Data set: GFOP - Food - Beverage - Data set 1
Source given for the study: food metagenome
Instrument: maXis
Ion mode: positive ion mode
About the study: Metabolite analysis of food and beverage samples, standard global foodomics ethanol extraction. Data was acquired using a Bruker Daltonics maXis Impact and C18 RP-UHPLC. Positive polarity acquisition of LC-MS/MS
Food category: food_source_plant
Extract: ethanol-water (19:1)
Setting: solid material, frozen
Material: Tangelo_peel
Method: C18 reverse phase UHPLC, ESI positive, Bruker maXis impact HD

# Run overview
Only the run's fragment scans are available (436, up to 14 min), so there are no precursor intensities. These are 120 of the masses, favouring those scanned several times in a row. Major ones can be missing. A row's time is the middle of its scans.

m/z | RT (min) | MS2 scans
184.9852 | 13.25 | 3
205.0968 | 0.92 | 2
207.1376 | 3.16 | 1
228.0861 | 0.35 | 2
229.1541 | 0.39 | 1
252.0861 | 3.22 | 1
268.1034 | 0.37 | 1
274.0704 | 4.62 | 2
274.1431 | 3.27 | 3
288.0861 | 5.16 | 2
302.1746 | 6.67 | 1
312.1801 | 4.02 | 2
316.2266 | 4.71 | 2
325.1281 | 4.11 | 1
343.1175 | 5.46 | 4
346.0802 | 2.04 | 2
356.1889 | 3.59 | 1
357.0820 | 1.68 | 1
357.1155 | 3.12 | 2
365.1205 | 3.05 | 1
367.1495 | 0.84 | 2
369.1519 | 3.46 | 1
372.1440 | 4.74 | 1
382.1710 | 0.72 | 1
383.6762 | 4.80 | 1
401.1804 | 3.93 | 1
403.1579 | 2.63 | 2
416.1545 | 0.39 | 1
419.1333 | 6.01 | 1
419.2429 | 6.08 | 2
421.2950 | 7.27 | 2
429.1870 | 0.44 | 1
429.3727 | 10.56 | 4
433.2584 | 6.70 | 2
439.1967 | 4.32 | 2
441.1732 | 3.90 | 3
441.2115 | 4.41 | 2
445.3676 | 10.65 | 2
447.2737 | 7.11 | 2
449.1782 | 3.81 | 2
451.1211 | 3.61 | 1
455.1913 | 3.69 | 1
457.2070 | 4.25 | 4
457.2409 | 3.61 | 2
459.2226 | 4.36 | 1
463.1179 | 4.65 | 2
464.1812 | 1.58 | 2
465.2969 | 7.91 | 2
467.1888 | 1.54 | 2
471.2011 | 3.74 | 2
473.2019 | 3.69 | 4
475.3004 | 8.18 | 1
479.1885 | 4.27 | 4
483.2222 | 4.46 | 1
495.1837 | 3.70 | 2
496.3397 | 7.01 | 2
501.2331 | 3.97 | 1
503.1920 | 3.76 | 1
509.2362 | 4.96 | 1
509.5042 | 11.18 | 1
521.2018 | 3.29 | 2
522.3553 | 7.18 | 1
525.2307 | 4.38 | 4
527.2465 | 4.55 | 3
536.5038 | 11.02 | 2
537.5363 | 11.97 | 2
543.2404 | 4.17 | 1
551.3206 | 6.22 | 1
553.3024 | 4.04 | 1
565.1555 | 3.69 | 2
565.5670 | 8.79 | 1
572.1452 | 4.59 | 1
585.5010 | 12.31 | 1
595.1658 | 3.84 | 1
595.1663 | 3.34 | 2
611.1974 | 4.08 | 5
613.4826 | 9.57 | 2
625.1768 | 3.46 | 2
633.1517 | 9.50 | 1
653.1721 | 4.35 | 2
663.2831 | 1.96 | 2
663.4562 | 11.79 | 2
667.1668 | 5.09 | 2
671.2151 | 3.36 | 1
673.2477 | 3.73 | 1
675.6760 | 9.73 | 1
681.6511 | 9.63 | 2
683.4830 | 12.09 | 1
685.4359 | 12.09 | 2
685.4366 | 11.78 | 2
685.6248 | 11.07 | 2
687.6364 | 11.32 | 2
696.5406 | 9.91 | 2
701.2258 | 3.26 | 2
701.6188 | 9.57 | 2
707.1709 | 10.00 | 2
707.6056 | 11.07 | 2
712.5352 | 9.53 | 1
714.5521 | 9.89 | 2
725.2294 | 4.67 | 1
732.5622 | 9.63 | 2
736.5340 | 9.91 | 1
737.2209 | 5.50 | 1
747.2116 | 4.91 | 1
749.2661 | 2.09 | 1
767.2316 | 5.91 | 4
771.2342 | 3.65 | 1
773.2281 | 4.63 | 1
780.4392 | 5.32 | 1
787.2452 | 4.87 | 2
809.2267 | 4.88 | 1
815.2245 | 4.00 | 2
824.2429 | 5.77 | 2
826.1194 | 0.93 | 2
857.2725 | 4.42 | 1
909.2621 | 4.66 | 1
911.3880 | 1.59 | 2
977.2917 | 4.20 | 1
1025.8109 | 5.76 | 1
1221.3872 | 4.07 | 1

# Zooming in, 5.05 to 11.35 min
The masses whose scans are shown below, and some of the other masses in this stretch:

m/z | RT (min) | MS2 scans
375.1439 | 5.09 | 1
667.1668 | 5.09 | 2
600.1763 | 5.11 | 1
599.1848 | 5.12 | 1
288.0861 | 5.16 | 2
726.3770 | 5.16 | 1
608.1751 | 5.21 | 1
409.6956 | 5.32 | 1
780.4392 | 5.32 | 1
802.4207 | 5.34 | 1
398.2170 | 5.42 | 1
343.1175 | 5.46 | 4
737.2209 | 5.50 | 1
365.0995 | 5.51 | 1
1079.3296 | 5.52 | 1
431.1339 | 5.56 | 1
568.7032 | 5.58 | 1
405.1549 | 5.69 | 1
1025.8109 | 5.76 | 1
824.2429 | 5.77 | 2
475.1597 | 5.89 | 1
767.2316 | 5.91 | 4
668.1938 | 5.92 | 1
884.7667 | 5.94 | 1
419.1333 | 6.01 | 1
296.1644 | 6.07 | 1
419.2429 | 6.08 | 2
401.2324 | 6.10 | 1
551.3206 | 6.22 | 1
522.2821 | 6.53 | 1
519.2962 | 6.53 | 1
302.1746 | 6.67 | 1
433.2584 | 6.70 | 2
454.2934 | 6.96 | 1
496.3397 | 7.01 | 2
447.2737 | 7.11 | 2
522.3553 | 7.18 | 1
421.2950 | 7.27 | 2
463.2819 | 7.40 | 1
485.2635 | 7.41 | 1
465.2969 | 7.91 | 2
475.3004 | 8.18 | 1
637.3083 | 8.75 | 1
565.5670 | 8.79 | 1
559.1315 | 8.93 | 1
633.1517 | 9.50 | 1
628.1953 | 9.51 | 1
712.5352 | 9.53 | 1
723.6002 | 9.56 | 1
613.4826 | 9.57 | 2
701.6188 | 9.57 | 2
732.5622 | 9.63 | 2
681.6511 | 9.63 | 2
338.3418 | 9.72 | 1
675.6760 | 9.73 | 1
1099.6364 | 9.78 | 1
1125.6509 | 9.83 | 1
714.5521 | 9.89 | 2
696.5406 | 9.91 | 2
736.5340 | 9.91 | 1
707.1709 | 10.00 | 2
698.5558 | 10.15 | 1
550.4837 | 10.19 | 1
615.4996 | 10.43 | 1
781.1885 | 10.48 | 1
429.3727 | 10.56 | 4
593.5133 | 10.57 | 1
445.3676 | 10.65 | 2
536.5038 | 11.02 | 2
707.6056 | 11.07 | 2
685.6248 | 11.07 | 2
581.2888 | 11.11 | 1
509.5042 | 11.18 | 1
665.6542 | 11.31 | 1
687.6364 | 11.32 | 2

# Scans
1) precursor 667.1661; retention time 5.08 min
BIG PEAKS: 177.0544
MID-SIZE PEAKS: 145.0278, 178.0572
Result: Ion formula probably C33H31O15+. Estimated probability 0.60.
Fragment ions: 145.0278 C9H5O2+ | 177.0544 C10H9O3+

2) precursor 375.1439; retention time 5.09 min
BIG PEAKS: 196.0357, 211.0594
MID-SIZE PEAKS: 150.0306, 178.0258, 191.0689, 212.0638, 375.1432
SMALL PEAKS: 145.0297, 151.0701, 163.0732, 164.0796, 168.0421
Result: Likely formula C20H22O7 ([M+H]+, ion C20H23O7+). Estimated probability 1.00.
Fragment ions: 150.0306 C8H6O3+• | 178.0258 C9H6O4+• | 191.0689 C11H11O3+ (loss of C9H12O4) | 196.0357 C9H8O5+• | 211.0594 C10H11O5+ (loss of C10H12O2) | 375.1432 C20H23O7+ (precursor)

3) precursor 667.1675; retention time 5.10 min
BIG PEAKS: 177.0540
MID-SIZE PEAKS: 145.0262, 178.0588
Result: Ion formula probably C33H31O15+. Estimated probability 0.60.
Fragment ions: 177.0540 C10H9O3+

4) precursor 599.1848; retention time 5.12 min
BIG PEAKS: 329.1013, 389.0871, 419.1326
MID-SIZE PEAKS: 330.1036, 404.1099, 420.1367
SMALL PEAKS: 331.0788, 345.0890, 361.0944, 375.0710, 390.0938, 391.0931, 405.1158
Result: Candidate ion formulas, none certain: C33H31N2O7S+ 0.22. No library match.

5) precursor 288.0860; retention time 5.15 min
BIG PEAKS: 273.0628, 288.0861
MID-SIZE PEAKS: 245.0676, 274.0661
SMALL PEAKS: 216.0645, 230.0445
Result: Likely formula C15H13NO5 ([M+H]+, ion C15H14NO5+). Estimated probability 1.00.
Fragment ions: 230.0445 C12H8NO4+ (loss of C3H6O) | 245.0676 C13H11NO4+• | 273.0628 C14H11NO5+• | 288.0861 C15H14NO5+ (precursor)

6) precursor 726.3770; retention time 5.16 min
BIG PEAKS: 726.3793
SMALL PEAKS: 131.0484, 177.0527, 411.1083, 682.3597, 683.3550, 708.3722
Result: Ion formula probably C34H53N7NaO9+. This ion alone may not settle the call.

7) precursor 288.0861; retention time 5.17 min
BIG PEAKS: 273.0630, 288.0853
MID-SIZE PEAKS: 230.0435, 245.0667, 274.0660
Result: Likely formula C15H13NO5 ([M+H]+, ion C15H14NO5+). Estimated probability 0.99.
Fragment ions: 230.0435 C12H8NO4+ (loss of C3H6O) | 245.0667 C13H11NO4+• | 273.0630 C14H11NO5+• | 288.0853 C15H14NO5+ (precursor)

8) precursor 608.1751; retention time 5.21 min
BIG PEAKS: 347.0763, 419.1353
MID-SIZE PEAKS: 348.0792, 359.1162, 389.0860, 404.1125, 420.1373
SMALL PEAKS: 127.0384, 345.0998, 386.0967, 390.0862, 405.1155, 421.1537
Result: Small ions: 127.0384 C6H7O3+. No formula scored well. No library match.

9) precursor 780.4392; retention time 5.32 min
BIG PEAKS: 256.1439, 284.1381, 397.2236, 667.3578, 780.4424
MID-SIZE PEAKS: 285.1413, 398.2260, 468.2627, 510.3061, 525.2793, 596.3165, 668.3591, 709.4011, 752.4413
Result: Likely formula C39H57N9O8 ([M+H]+, ion C39H58N9O8+). Estimated probability 0.95. Class: Carboxylic acids and derivatives.
Fragment ions: 256.1439 C15H18N3O+ | 284.1381 C16H18N3O2+ | 596.3165 C30H42N7O6+ (loss of C9H16N2O2) | 667.3578 C38H47N6O5+ | 709.4011 C36H53N8O7+ (loss of C3H5NO) | 752.4413 C38H58N9O7+ (loss of CO) | 780.4424 C39H58N9O8+ (precursor)

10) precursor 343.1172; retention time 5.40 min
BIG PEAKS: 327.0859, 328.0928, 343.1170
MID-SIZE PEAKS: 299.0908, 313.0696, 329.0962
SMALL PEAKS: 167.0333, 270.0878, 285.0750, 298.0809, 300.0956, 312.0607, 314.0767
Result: Level 2: 5,7,3',4'-Tetramethoxyflavone | C19H18O6 | [M+H]+ | COc1cc(OC)c2c(=O)cc(-c3ccc(OC)c(OC)c3)oc2c1.
Fragment ions: 167.0333 C8H7O4+ (loss of C11H12O2) | 299.0908 C17H15O5+ (loss of C2H4O) | 313.0696 C17H13O6+ (loss of C2H6) | 327.0859 C18H15O6+ (loss of CH4) | 328.0928 C18H16O6+• | 343.1170 C19H19O6+ (precursor)

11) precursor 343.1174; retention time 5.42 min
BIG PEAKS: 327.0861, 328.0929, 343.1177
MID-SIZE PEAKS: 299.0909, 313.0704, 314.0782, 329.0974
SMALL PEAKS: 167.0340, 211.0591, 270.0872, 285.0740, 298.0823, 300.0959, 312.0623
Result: Level 3: C19H18O6 | [M+H]+ | 5,7,3',4'-Tetramethoxyflavone or isomer | COc1cc(OC)c2c(=O)cc(-c3ccc(OC)c(OC)c3)oc2c1.
Fragment ions: 167.0340 C8H7O4+ (loss of C11H12O2) | 299.0909 C17H15O5+ (loss of C2H4O) | 313.0704 C17H13O6+ (loss of C2H6) | 327.0861 C18H15O6+ (loss of CH4) | 328.0929 C18H16O6+• | 343.1177 C19H19O6+ (precursor)

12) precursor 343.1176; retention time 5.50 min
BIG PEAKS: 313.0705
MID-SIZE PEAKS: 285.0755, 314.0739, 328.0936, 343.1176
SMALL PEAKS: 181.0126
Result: [M+H]+, C19H18O6, COc1ccc(-c2cc(=O)c3c(OC)cc(OC)c(OC)c3o2)cc1, 6-Demethoxytangeretin [level 2].
Fragment ions: 181.0126 C8H5O5+ (loss of C11H14O) | 285.0755 C16H13O5+ (loss of C3H6O) | 313.0705 C17H13O6+ (loss of C2H6) | 343.1176 C19H19O6+ (precursor)

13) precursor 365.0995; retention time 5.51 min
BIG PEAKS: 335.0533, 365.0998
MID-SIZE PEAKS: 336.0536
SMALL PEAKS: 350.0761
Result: Elutes with scan 10, and the two masses fit one molecule, C19H18O6, as [M+H]+ there and [M+Na]+ here. The ion is then C19H18NaO6+.

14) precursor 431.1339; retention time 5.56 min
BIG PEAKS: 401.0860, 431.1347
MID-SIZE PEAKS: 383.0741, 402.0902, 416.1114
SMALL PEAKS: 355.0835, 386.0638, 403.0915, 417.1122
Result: Likely formula C22H22O9 ([M+H]+, ion C22H23O9+). Estimated probability 0.99.
Fragment ions: 383.0741 C20H15O8+ | 401.0860 C20H17O9+ (loss of C2H6) | 431.1347 C22H23O9+ (precursor)
Structure candidates for C22H22O9 [M+H]+, most likely first: COc1ccc2c(c1OC)COc1c-2oc2c(OC)c(OC)c(OC)c(OC)c2c1=O, p=25% | COc1cc2c(cc1OC)-c1oc3c(OC)c(OC)c(OC)c(OC)c3c(=O)c1OC2, p=7% | none of these, p=68%

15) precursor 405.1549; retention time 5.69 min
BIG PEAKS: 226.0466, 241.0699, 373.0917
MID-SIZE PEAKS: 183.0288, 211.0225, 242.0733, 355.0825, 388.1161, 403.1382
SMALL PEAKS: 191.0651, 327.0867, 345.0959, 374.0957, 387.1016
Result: Likely formula C21H24O8 ([M+H]+, ion C21H25O8+). Estimated probability 0.97.
Fragment ions: 183.0288 C8H7O5+ | 211.0225 C9H7O6+ (loss of C12H18O2) | 226.0466 C10H10O6+• | 241.0699 C11H13O6+ (loss of C10H12O2) | 327.0867 C18H15O6+ | 345.0959 C18H17O7+ (loss of C3H8O)
Structure candidates for C21H24O8 [M+H]+, most likely first: Citromitin, COc1ccc(C2CC(=O)c3c(OC)c(OC)c(OC)c(OC)c3O2)cc1OC, p=23% | COc1c(C)cc(C2CC(=O)c3c(OC)c(OC)c(OC)c(OC)c3O2)cc1O, p=5% | COc1ccc(C=CC(=O)c2c(O)c(OC)c(OC)c(OC)c2OC)cc1OC, p=5% | none of these, p=67%

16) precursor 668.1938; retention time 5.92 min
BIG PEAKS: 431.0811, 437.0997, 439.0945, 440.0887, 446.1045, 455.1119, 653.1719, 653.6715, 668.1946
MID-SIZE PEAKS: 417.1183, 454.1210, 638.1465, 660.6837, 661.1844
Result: Candidate ion formulas, none certain: C28H34N3O16+ 0.11. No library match.

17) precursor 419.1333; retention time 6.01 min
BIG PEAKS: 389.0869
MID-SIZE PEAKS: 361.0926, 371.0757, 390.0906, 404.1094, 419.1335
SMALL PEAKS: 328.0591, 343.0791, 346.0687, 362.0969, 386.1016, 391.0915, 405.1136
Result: Tentatively 7-Hydroxy-3,3',4',5,6,8-hexamethoxyflavone, COc1ccc(-c2oc3c(OC)c(O)c(OC)c(OC)c3c(=O)c2OC)cc1OC or a related isomer (C21H22O9, [M+H]+). Estimated probability 0.53.
Fragment ions: 343.0791 C18H15O7+ (loss of C3H8O2) | 371.0757 C19H15O8+ | 389.0869 C19H17O9+ (loss of C2H6) | 404.1094 C20H20O9+• | 419.1335 C21H23O9+ (precursor)

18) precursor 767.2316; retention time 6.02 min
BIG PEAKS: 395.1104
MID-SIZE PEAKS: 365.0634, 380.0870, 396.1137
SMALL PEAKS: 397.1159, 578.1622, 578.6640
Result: The ion is C40H40NaO14+. Estimated probability 1.00.

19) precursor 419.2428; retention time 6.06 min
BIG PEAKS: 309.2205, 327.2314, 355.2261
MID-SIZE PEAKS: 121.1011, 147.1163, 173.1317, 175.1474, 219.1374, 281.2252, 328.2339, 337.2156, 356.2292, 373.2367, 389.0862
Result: The ion is C24H35O6+. Estimated probability 0.99.
Fragment ions: 121.1011 C9H13+ | 147.1163 C11H15+ | 173.1317 C13H17+ | 175.1474 C13H19+ | 219.1374 C14H19O2+ | 281.2252 C21H29+ (loss of C3H6O6) | 309.2205 C22H29O+ (loss of C2H6O5) | 327.2314 C22H31O2+ (loss of C2H4O4) | 337.2156 C23H29O2+ | 355.2261 C23H31O3+ (loss of CH2O2 + H2O) | 373.2367 C23H33O4+ (loss of CH2O2)

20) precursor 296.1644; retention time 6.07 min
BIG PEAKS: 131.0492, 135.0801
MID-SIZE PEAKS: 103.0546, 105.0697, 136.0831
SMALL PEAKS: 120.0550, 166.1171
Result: The ion is C19H22NO2+. Estimated probability 1.00.
Fragment ions: 103.0546 C8H7+ (loss of C11H15NO2) | 105.0697 C8H9+ (loss of C11H13NO2) | 131.0492 C9H7O+ (loss of C10H15NO) | 135.0801 C9H11O+ (loss of C10H11NO)

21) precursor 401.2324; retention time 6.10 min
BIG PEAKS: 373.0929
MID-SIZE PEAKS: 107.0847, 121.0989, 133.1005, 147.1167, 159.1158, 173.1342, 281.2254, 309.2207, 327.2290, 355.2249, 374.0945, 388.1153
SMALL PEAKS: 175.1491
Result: The ion is C24H33O5+. Much of the strong signal is not assigned to this ion.

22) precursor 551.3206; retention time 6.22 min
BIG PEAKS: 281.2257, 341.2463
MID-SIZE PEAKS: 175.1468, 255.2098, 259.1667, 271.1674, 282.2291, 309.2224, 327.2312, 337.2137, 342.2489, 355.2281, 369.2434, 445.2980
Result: Ion formula probably C30H47O9+. Estimated probability 0.55.
Fragment ions: 175.1468 C13H19+ | 255.2098 C19H27+ | 271.1674 C18H23O2+ | 281.2257 C21H29+ | 327.2312 C22H31O2+ | 341.2463 C23H33O2+

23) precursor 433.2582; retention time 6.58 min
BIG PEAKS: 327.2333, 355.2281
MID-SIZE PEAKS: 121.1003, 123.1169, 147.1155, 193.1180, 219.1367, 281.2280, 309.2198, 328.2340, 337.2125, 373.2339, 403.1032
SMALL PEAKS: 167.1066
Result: Ion formula probably C25H37O6+. This scan alone may not settle the call.

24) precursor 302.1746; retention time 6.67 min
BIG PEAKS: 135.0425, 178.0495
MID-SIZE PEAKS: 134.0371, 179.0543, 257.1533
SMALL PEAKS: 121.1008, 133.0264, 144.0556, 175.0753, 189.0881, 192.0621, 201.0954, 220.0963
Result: Neutral losses: CH3NO to 257.1533. Small ions: 121.1008 C9H13+. No formula scored well. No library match.

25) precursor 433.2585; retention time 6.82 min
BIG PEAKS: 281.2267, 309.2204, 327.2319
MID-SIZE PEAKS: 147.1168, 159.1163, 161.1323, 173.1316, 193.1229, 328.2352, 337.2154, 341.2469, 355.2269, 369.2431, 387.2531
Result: The ion is C25H37O6+. Estimated probability 0.99.
Fragment ions: 147.1168 C11H15+ | 159.1163 C12H15+ | 161.1323 C12H17+ | 173.1316 C13H17+ | 281.2267 C21H29+ (loss of C4H8O6) | 309.2204 C22H29O+ (loss of C3H8O5) | 327.2319 C22H31O2+ (loss of C3H6O4) | 337.2154 C23H29O2+ | 341.2469 C23H33O2+ (loss of C2H4O4) | 355.2269 C23H31O3+ (loss of C2H6O3) | 369.2431 C24H33O3+ (loss of CH2O2 + H2O) | 387.2531 C24H35O4+ (loss of CH2O2)

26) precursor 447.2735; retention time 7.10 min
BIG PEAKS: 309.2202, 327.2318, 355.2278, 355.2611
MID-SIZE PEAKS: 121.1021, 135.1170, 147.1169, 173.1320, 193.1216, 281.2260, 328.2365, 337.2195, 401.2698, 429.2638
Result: Ion formula probably C26H39O6+. Estimated probability 0.77.
Fragment ions: 135.1170 C10H15+ | 147.1169 C11H15+ | 173.1320 C13H17+ | 193.1216 C12H17O2+ | 281.2260 C21H29+ (loss of C5H10O6) | 309.2202 C22H29O+ (loss of C4H10O5) | 327.2318 C22H31O2+ (loss of C4H8O4) | 355.2611 C24H35O2+ (loss of C2H4O4) | 429.2638 C26H37O5+ (loss of H2O)
Structure candidates for C26H38O6 [M+H]+, most likely first: CCOC(=O)C1C2CC3C4(C)CCCC(C)(C(=O)O)C4CCC3(C=C2C(C)C)C1C(=O)O, p=26% | none of these, p=74%

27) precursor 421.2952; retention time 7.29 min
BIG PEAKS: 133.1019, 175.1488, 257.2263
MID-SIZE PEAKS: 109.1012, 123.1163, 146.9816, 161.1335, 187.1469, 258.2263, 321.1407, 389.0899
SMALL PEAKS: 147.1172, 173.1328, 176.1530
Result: Small ions: 173.1328 C13H17+, 123.1163 C9H15+, 109.1012 C8H13+. No formula scored well. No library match.

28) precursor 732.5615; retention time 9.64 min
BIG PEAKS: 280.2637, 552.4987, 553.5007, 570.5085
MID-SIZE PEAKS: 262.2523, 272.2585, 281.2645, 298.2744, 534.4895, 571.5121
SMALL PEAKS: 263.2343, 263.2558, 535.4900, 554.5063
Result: Likely formula C40H77NO10 ([M+H]+, ion C40H78NO10+). Estimated probability 0.99.
Fragment ions: 262.2523 C18H32N+ | 272.2585 C16H34NO2+ | 280.2637 C18H34NO+ | 298.2744 C18H36NO2+ | 552.4987 C34H66NO4+ (loss of C6H12O6) | 570.5085 C34H68NO5+ (loss of C6H10O5)

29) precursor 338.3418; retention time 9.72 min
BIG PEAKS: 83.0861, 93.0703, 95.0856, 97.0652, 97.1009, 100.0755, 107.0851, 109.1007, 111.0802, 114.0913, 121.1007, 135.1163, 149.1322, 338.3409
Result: The ion is C22H44NO+. Estimated probability 1.00.
Fragment ions: 83.0861 C6H11+ | 93.0703 C7H9+ | 95.0856 C7H11+ | 97.0652 C6H9O+ | 97.1009 C7H13+ | 100.0755 C5H10NO+ | 107.0851 C8H11+ | 109.1007 C8H13+ | 111.0802 C7H11O+ | 114.0913 C6H12NO+ | 121.1007 C9H13+ | 135.1163 C10H15+ | 149.1322 C11H17+ | 338.3409 C22H44NO+ (precursor)

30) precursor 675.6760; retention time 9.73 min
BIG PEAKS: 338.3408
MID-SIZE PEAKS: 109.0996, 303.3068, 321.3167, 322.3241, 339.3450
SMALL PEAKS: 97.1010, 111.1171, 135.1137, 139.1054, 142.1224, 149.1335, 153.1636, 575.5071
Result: Tentatively the lipid FA 22:1 amide (C22H43NO, [2M+H]+). This ion alone may not settle the call. Estimated probability 0.86.
Fragment ions: 97.1010 C7H13+ | 111.1171 C8H15+ | 142.1224 C8H16NO+ | 153.1636 C11H21+ | 338.3408 C22H44NO+

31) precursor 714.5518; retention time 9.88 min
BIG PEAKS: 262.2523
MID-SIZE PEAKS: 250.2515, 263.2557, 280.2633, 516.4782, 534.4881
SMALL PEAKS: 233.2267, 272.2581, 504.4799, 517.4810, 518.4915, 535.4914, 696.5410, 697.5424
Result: Tentatively the lipid HexCer 34:2;O3 (C40H75NO9, [M+H]+). Estimated probability 0.53.
Fragment ions: 233.2267 C17H29+ | 250.2515 C17H32N+ | 262.2523 C18H32N+ | 272.2581 C16H34NO2+ | 280.2633 C18H34NO+ | 516.4782 C34H62NO2+ (loss of C6H14O7) | 518.4915 C34H64NO2+ (loss of C6H12O7) | 534.4881 C34H64NO3+ (loss of C6H12O6) | 696.5410 C40H74NO8+ (loss of H2O)

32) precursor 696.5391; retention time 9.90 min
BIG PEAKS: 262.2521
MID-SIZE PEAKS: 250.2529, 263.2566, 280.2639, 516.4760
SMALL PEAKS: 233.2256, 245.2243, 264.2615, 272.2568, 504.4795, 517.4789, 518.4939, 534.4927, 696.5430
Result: Comes out with scan 31, and the two masses fit one molecule, C40H75NO9, as [M+H]+ there and [M+H-H2O]+ here. So this ion is probably C40H74NO8+.
Fragment ions: 233.2256 C17H29+ | 250.2529 C17H32N+ | 262.2521 C18H32N+ | 272.2568 C16H34NO2+ | 280.2639 C18H34NO+ | 516.4760 C34H62NO2+ (loss of C6H12O6) | 518.4939 C34H64NO2+ (loss of C6H10O6) | 696.5430 C40H74NO8+ (precursor)

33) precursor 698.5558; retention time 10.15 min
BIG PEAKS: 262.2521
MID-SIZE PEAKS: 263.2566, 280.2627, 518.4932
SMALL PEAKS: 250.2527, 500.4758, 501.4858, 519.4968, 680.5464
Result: Likely formula C40H75NO8 ([M+H]+, ion C40H76NO8+). Estimated probability 0.99.
Fragment ions: 250.2527 C17H32N+ | 262.2521 C18H32N+ | 280.2627 C18H34NO+ | 518.4932 C34H64NO2+ (loss of C6H12O6) | 680.5464 C40H74NO7+ (loss of H2O)

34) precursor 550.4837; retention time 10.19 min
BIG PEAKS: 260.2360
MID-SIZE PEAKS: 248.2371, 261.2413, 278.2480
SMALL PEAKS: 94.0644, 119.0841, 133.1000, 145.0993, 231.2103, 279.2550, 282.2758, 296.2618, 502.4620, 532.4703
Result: Likely formula C34H63NO4 ([M+H]+, ion C34H64NO4+). Estimated probability 0.95. Class: Fatty Acyls.
Fragment ions: 231.2103 C17H27+ | 248.2371 C17H30N+ | 260.2360 C18H30N+ | 278.2480 C18H32NO+

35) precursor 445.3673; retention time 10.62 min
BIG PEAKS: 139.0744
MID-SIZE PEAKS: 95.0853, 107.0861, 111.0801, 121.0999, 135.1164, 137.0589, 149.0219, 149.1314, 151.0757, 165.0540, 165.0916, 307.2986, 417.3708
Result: The ion is C29H49O3+. Estimated probability 0.98.
Fragment ions: 95.0853 C7H11+ | 107.0861 C8H11+ | 111.0801 C7H11O+ | 121.0999 C9H13+ | 135.1164 C10H15+ | 137.0589 C8H9O2+ | 139.0744 C8H11O2+ | 149.1314 C11H17+ | 151.0757 C9H11O2+ | 165.0540 C9H9O3+ | 307.2986 C21H39O+ (loss of C8H10O2) | 417.3708 C28H49O2+ (loss of CO)

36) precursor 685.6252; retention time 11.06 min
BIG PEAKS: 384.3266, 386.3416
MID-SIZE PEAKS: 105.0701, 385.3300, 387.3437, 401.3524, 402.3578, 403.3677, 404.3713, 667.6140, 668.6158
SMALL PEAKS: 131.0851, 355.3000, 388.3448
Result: Ion formula probably C44H81N2O3+. Estimated probability 0.59.
Fragment ions: 105.0701 C8H9+ | 131.0851 C10H11+ | 355.3000 C25H39O+ | 384.3266 C26H42NO+ | 386.3416 C26H44NO+ | 401.3524 C26H45N2O+ | 403.3677 C26H47N2O+ | 667.6140 C44H79N2O2+ (loss of H2O)
Structure candidates for C44H80N2O3 [M+H]+, most likely first: CCCCCCCCCCCCCCCCCC(=O)NCc1cccc(CNC(=O)CCCCCCCCCCC(O)CCCCCC)c1, p=26% | none of these, p=74%

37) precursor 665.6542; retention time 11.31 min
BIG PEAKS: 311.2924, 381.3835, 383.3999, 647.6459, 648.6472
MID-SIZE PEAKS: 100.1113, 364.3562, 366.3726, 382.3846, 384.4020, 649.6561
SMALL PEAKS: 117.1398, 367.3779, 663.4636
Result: Likely formula C42H84N2O3 ([M+H]+, ion C42H85N2O3+). Estimated probability 0.99. Class: Fatty Acyls.
Fragment ions: 100.1113 C6H14N+ | 311.2924 C20H39O2+ | 364.3562 C24H46NO+ | 366.3726 C24H48NO+ | 381.3835 C24H49N2O+ | 383.3999 C24H51N2O+ | 647.6459 C42H83N2O2+ (loss of H2O)
Structure candidates for C42H84N2O3 [M+H]+, most likely first: CCCCCCCCCCCCCCCCCC(=O)NCCCCCCNC(=O)CCCCCCCCCCC(O)CCCCCC (in silico), p=19% | none of these, p=81%

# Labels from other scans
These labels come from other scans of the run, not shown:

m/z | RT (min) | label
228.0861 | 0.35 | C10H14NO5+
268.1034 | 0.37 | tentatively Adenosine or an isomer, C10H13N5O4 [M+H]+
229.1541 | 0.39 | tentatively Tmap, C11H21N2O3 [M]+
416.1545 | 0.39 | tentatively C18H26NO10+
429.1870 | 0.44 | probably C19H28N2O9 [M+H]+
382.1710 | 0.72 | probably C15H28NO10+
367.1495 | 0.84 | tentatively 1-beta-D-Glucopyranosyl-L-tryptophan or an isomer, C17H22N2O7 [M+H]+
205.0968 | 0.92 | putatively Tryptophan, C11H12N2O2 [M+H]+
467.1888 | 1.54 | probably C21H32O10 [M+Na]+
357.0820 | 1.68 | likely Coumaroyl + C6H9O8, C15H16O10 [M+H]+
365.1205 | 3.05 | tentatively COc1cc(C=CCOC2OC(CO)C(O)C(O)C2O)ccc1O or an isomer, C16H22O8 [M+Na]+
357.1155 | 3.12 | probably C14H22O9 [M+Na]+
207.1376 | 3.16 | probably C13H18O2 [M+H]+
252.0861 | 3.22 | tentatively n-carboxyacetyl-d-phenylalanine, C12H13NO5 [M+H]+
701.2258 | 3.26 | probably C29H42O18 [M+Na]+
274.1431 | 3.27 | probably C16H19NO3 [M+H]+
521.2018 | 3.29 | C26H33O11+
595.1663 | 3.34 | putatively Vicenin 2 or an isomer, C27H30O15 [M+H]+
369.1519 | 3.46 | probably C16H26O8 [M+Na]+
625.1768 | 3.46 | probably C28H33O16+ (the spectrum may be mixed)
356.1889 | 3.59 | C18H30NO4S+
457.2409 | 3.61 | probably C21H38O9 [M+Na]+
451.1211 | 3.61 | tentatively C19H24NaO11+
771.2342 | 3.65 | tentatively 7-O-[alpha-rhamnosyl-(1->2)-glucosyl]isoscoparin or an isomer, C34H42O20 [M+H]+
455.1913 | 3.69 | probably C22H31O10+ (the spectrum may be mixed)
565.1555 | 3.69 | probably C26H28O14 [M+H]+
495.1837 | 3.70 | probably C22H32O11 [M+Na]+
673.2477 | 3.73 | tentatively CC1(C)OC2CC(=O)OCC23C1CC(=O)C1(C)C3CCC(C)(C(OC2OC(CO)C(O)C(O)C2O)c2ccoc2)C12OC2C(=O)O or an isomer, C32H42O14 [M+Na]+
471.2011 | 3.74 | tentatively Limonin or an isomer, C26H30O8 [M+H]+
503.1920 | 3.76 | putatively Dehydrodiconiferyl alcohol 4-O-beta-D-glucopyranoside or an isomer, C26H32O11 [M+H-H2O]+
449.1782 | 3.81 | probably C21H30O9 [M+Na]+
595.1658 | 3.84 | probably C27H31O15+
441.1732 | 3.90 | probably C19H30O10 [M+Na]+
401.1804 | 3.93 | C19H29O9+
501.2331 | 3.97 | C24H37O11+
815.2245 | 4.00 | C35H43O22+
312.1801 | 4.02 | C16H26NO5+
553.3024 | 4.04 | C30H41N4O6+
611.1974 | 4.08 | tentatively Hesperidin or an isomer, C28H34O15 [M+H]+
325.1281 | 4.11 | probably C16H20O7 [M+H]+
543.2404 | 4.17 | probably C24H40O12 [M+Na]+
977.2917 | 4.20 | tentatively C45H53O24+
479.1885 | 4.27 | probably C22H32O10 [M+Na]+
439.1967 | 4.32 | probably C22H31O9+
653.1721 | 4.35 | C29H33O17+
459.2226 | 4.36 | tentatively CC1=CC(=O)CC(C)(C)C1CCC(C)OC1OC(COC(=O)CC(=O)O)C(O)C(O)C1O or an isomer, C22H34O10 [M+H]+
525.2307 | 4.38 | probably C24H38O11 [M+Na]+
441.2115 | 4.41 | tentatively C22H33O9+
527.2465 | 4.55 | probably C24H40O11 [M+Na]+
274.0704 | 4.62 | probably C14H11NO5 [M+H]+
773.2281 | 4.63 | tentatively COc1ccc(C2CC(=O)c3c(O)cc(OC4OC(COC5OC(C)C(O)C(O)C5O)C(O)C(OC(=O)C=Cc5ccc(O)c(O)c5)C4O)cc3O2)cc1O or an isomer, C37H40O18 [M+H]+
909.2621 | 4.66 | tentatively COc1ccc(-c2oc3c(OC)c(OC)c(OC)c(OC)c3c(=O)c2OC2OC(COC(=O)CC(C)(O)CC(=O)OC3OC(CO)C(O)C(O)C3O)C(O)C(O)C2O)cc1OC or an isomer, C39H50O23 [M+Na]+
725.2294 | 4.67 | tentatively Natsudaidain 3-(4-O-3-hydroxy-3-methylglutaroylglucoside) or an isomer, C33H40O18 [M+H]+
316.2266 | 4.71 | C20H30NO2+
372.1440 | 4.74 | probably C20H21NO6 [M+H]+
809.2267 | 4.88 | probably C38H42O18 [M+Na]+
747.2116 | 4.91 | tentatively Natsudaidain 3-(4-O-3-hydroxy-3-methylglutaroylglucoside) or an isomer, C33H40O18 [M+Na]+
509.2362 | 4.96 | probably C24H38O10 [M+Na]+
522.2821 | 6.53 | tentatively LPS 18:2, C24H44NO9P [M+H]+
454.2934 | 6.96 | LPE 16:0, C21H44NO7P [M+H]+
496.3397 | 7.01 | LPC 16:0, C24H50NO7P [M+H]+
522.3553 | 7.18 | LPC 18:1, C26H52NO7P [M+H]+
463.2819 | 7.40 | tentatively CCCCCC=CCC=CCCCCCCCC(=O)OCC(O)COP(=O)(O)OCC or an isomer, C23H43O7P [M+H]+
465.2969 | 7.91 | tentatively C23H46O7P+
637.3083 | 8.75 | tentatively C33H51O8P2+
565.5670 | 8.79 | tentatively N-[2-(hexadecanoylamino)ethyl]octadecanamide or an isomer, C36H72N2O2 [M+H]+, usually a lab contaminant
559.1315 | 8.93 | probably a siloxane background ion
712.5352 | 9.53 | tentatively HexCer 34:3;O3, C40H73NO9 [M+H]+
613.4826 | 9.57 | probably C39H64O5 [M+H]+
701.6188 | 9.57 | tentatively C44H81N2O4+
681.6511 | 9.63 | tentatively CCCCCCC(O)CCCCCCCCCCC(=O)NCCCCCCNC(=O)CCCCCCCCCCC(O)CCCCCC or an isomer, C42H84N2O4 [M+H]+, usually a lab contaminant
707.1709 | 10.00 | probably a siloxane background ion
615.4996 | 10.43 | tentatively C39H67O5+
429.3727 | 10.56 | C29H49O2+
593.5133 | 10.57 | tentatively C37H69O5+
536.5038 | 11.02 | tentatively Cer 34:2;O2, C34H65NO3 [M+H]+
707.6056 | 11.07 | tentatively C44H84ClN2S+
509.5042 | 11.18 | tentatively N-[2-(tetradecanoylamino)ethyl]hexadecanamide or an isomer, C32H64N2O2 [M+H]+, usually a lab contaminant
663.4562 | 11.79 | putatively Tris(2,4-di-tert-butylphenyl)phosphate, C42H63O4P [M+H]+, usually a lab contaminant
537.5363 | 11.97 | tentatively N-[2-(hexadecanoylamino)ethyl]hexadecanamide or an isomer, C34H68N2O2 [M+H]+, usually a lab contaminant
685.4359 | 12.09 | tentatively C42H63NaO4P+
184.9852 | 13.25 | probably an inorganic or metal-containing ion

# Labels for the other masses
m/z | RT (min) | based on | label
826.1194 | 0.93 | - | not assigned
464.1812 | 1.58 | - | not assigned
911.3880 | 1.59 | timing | probably [2M+Na]+ of the molecule that gives 467.1888 (C21H32O10)
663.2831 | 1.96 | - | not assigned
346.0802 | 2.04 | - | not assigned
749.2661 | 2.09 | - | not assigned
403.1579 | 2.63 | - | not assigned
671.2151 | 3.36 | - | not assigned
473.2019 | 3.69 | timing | probably [M+H]+ of the molecule that gives 495.1837 (C22H32O11)
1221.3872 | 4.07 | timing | probably [2M+H]+ of the molecule that gives 611.1974 (tentatively Hesperidin or an isomer)
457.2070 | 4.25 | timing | probably [M+H]+ of the molecule that gives 479.1885 (C22H32O10)
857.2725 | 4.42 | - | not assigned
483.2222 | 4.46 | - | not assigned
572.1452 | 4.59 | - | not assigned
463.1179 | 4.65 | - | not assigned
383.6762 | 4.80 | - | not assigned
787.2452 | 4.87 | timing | probably [M+H]+ of the molecule that gives 809.2267 (C38H42O18)
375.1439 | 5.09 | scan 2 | probably C20H22O7 [M+H]+
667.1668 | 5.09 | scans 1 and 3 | tentatively C33H31O15+
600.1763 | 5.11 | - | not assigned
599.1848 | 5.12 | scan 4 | not assigned
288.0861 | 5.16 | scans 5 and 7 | probably C15H13NO5 [M+H]+
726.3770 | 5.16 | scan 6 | tentatively C34H53N7NaO9+
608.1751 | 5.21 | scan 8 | not assigned
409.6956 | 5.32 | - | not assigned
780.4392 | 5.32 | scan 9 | probably C39H57N9O8 [M+H]+
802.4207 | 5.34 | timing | probably [M+Na]+ of the molecule that gives 780.4392 (C39H57N9O8)
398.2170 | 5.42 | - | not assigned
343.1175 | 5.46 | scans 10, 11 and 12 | putatively 5,7,3',4'-Tetramethoxyflavone, C19H18O6 [M+H]+
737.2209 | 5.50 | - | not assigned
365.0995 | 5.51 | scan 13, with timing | probably [M+Na]+ of the molecule that gives 343.1175 (putatively 5,7,3',4'-Tetramethoxyflavone)
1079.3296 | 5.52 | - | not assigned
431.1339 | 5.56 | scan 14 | probably C22H22O9 [M+H]+
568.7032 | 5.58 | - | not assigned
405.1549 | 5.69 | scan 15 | probably C21H24O8 [M+H]+
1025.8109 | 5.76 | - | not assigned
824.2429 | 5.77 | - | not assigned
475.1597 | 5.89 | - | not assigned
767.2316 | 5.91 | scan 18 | C40H40NaO14+
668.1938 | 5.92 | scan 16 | not assigned
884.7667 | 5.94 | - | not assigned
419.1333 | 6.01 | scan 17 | tentatively 7-Hydroxy-3,3',4',5,6,8-hexamethoxyflavone or an isomer, C21H22O9 [M+H]+
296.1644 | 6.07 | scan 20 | C19H22NO2+
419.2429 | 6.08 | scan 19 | C24H35O6+
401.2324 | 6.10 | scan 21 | probably C24H33O5+ (the spectrum may be mixed)
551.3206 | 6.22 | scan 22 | tentatively C30H47O9+
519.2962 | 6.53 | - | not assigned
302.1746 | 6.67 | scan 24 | not assigned
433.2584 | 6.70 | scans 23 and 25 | tentatively C25H37O6+
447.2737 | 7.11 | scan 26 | tentatively C26H39O6+
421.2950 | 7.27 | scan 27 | not assigned
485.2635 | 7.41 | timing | probably [M+Na]+ of the molecule that gives 463.2819 (tentatively CCCCCC=CCC=CCCCCCCCC(=O)OCC(O)COP(=O)(O)OCC or an isomer)
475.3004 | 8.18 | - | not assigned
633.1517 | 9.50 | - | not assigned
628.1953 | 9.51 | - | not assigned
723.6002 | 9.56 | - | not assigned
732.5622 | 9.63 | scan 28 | probably C40H77NO10 [M+H]+
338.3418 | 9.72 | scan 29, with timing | probably [M+H]+ of the molecule that gives 675.6760 (tentatively FA 22:1 amide), usually a lab contaminant
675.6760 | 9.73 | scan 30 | tentatively FA 22:1 amide, C22H43NO [2M+H]+, usually a lab contaminant
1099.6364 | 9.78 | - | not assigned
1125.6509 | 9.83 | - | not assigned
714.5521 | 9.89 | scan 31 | tentatively HexCer 34:2;O3, C40H75NO9 [M+H]+
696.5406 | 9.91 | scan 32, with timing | probably [M+H-H2O]+ of the molecule that gives 714.5521 (tentatively HexCer 34:2;O3)
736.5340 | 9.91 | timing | probably [M+Na]+ of the molecule that gives 714.5521 (tentatively HexCer 34:2;O3)
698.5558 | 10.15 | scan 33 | probably C40H75NO8 [M+H]+
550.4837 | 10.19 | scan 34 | probably C34H63NO4 [M+H]+
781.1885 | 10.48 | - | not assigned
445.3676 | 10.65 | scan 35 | C29H49O3+
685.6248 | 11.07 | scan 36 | tentatively C44H81N2O3+
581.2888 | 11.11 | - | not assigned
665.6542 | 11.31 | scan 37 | probably C42H84N2O3 [M+H]+
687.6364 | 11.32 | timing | probably [M+Na]+ of the molecule that gives 665.6542 (C42H84N2O3)
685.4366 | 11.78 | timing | probably [M+Na]+ of the molecule that gives 663.4562 (putatively Tris(2,4-di-tert-butylphenyl)phosphate), usually a lab contaminant
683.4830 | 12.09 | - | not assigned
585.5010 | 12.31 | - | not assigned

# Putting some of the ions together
- At 1.54 min, 2 masses probably come from one molecule, C21H32O10: 467.1888 [M+Na]+ and 911.3880 [2M+Na]+.
- At 3.70 min, 2 masses probably come from one molecule, C22H32O11: 495.1837 [M+Na]+ and 473.2019 [M+H]+.
- At 4.08 min, 2 masses probably come from one molecule, tentatively Hesperidin or an isomer (C28H34O15): 611.1974 [M+H]+ and 1221.3872 [2M+H]+.
- At 4.27 min, 2 masses probably come from one molecule, C22H32O10: 479.1885 [M+Na]+ and 457.2070 [M+H]+.
- At 4.88 min, 2 masses probably come from one molecule, C38H42O18: 809.2267 [M+Na]+ and 787.2452 [M+H]+.
- At 5.32 min, 2 masses probably come from one molecule, C39H57N9O8: 780.4392 [M+H]+ and 802.4207 [M+Na]+.
- At 5.46 min, 2 masses probably come from one molecule, putatively 5,7,3',4'-Tetramethoxyflavone (C19H18O6): 343.1175 [M+H]+ and 365.0995 [M+Na]+.
- At 7.40 min, 2 masses probably come from one molecule, tentatively CCCCCC=CCC=CCCCCCCCC(=O)OCC(O)COP(=O)(O)OCC or an isomer (C23H43O7P): 463.2819 [M+H]+ and 485.2635 [M+Na]+.
- At 9.73 min, 2 masses probably come from one molecule, tentatively FA 22:1 amide (C22H43NO), usually a lab contaminant: 675.6760 [2M+H]+ and 338.3418 [M+H]+.
- At 9.89 min, 3 masses probably come from one molecule, tentatively HexCer 34:2;O3 (C40H75NO9): 714.5521 [M+H]+, 736.5340 [M+Na]+ and 696.5406 [M+H-H2O]+.
- At 11.31 min, 2 masses probably come from one molecule, C42H84N2O3: 665.6542 [M+H]+ and 687.6364 [M+Na]+.
- At 11.79 min, 2 masses probably come from one molecule, putatively Tris(2,4-di-tert-butylphenyl)phosphate (C42H63O4P), usually a lab contaminant: 663.4562 [M+H]+ and 685.4366 [M+Na]+.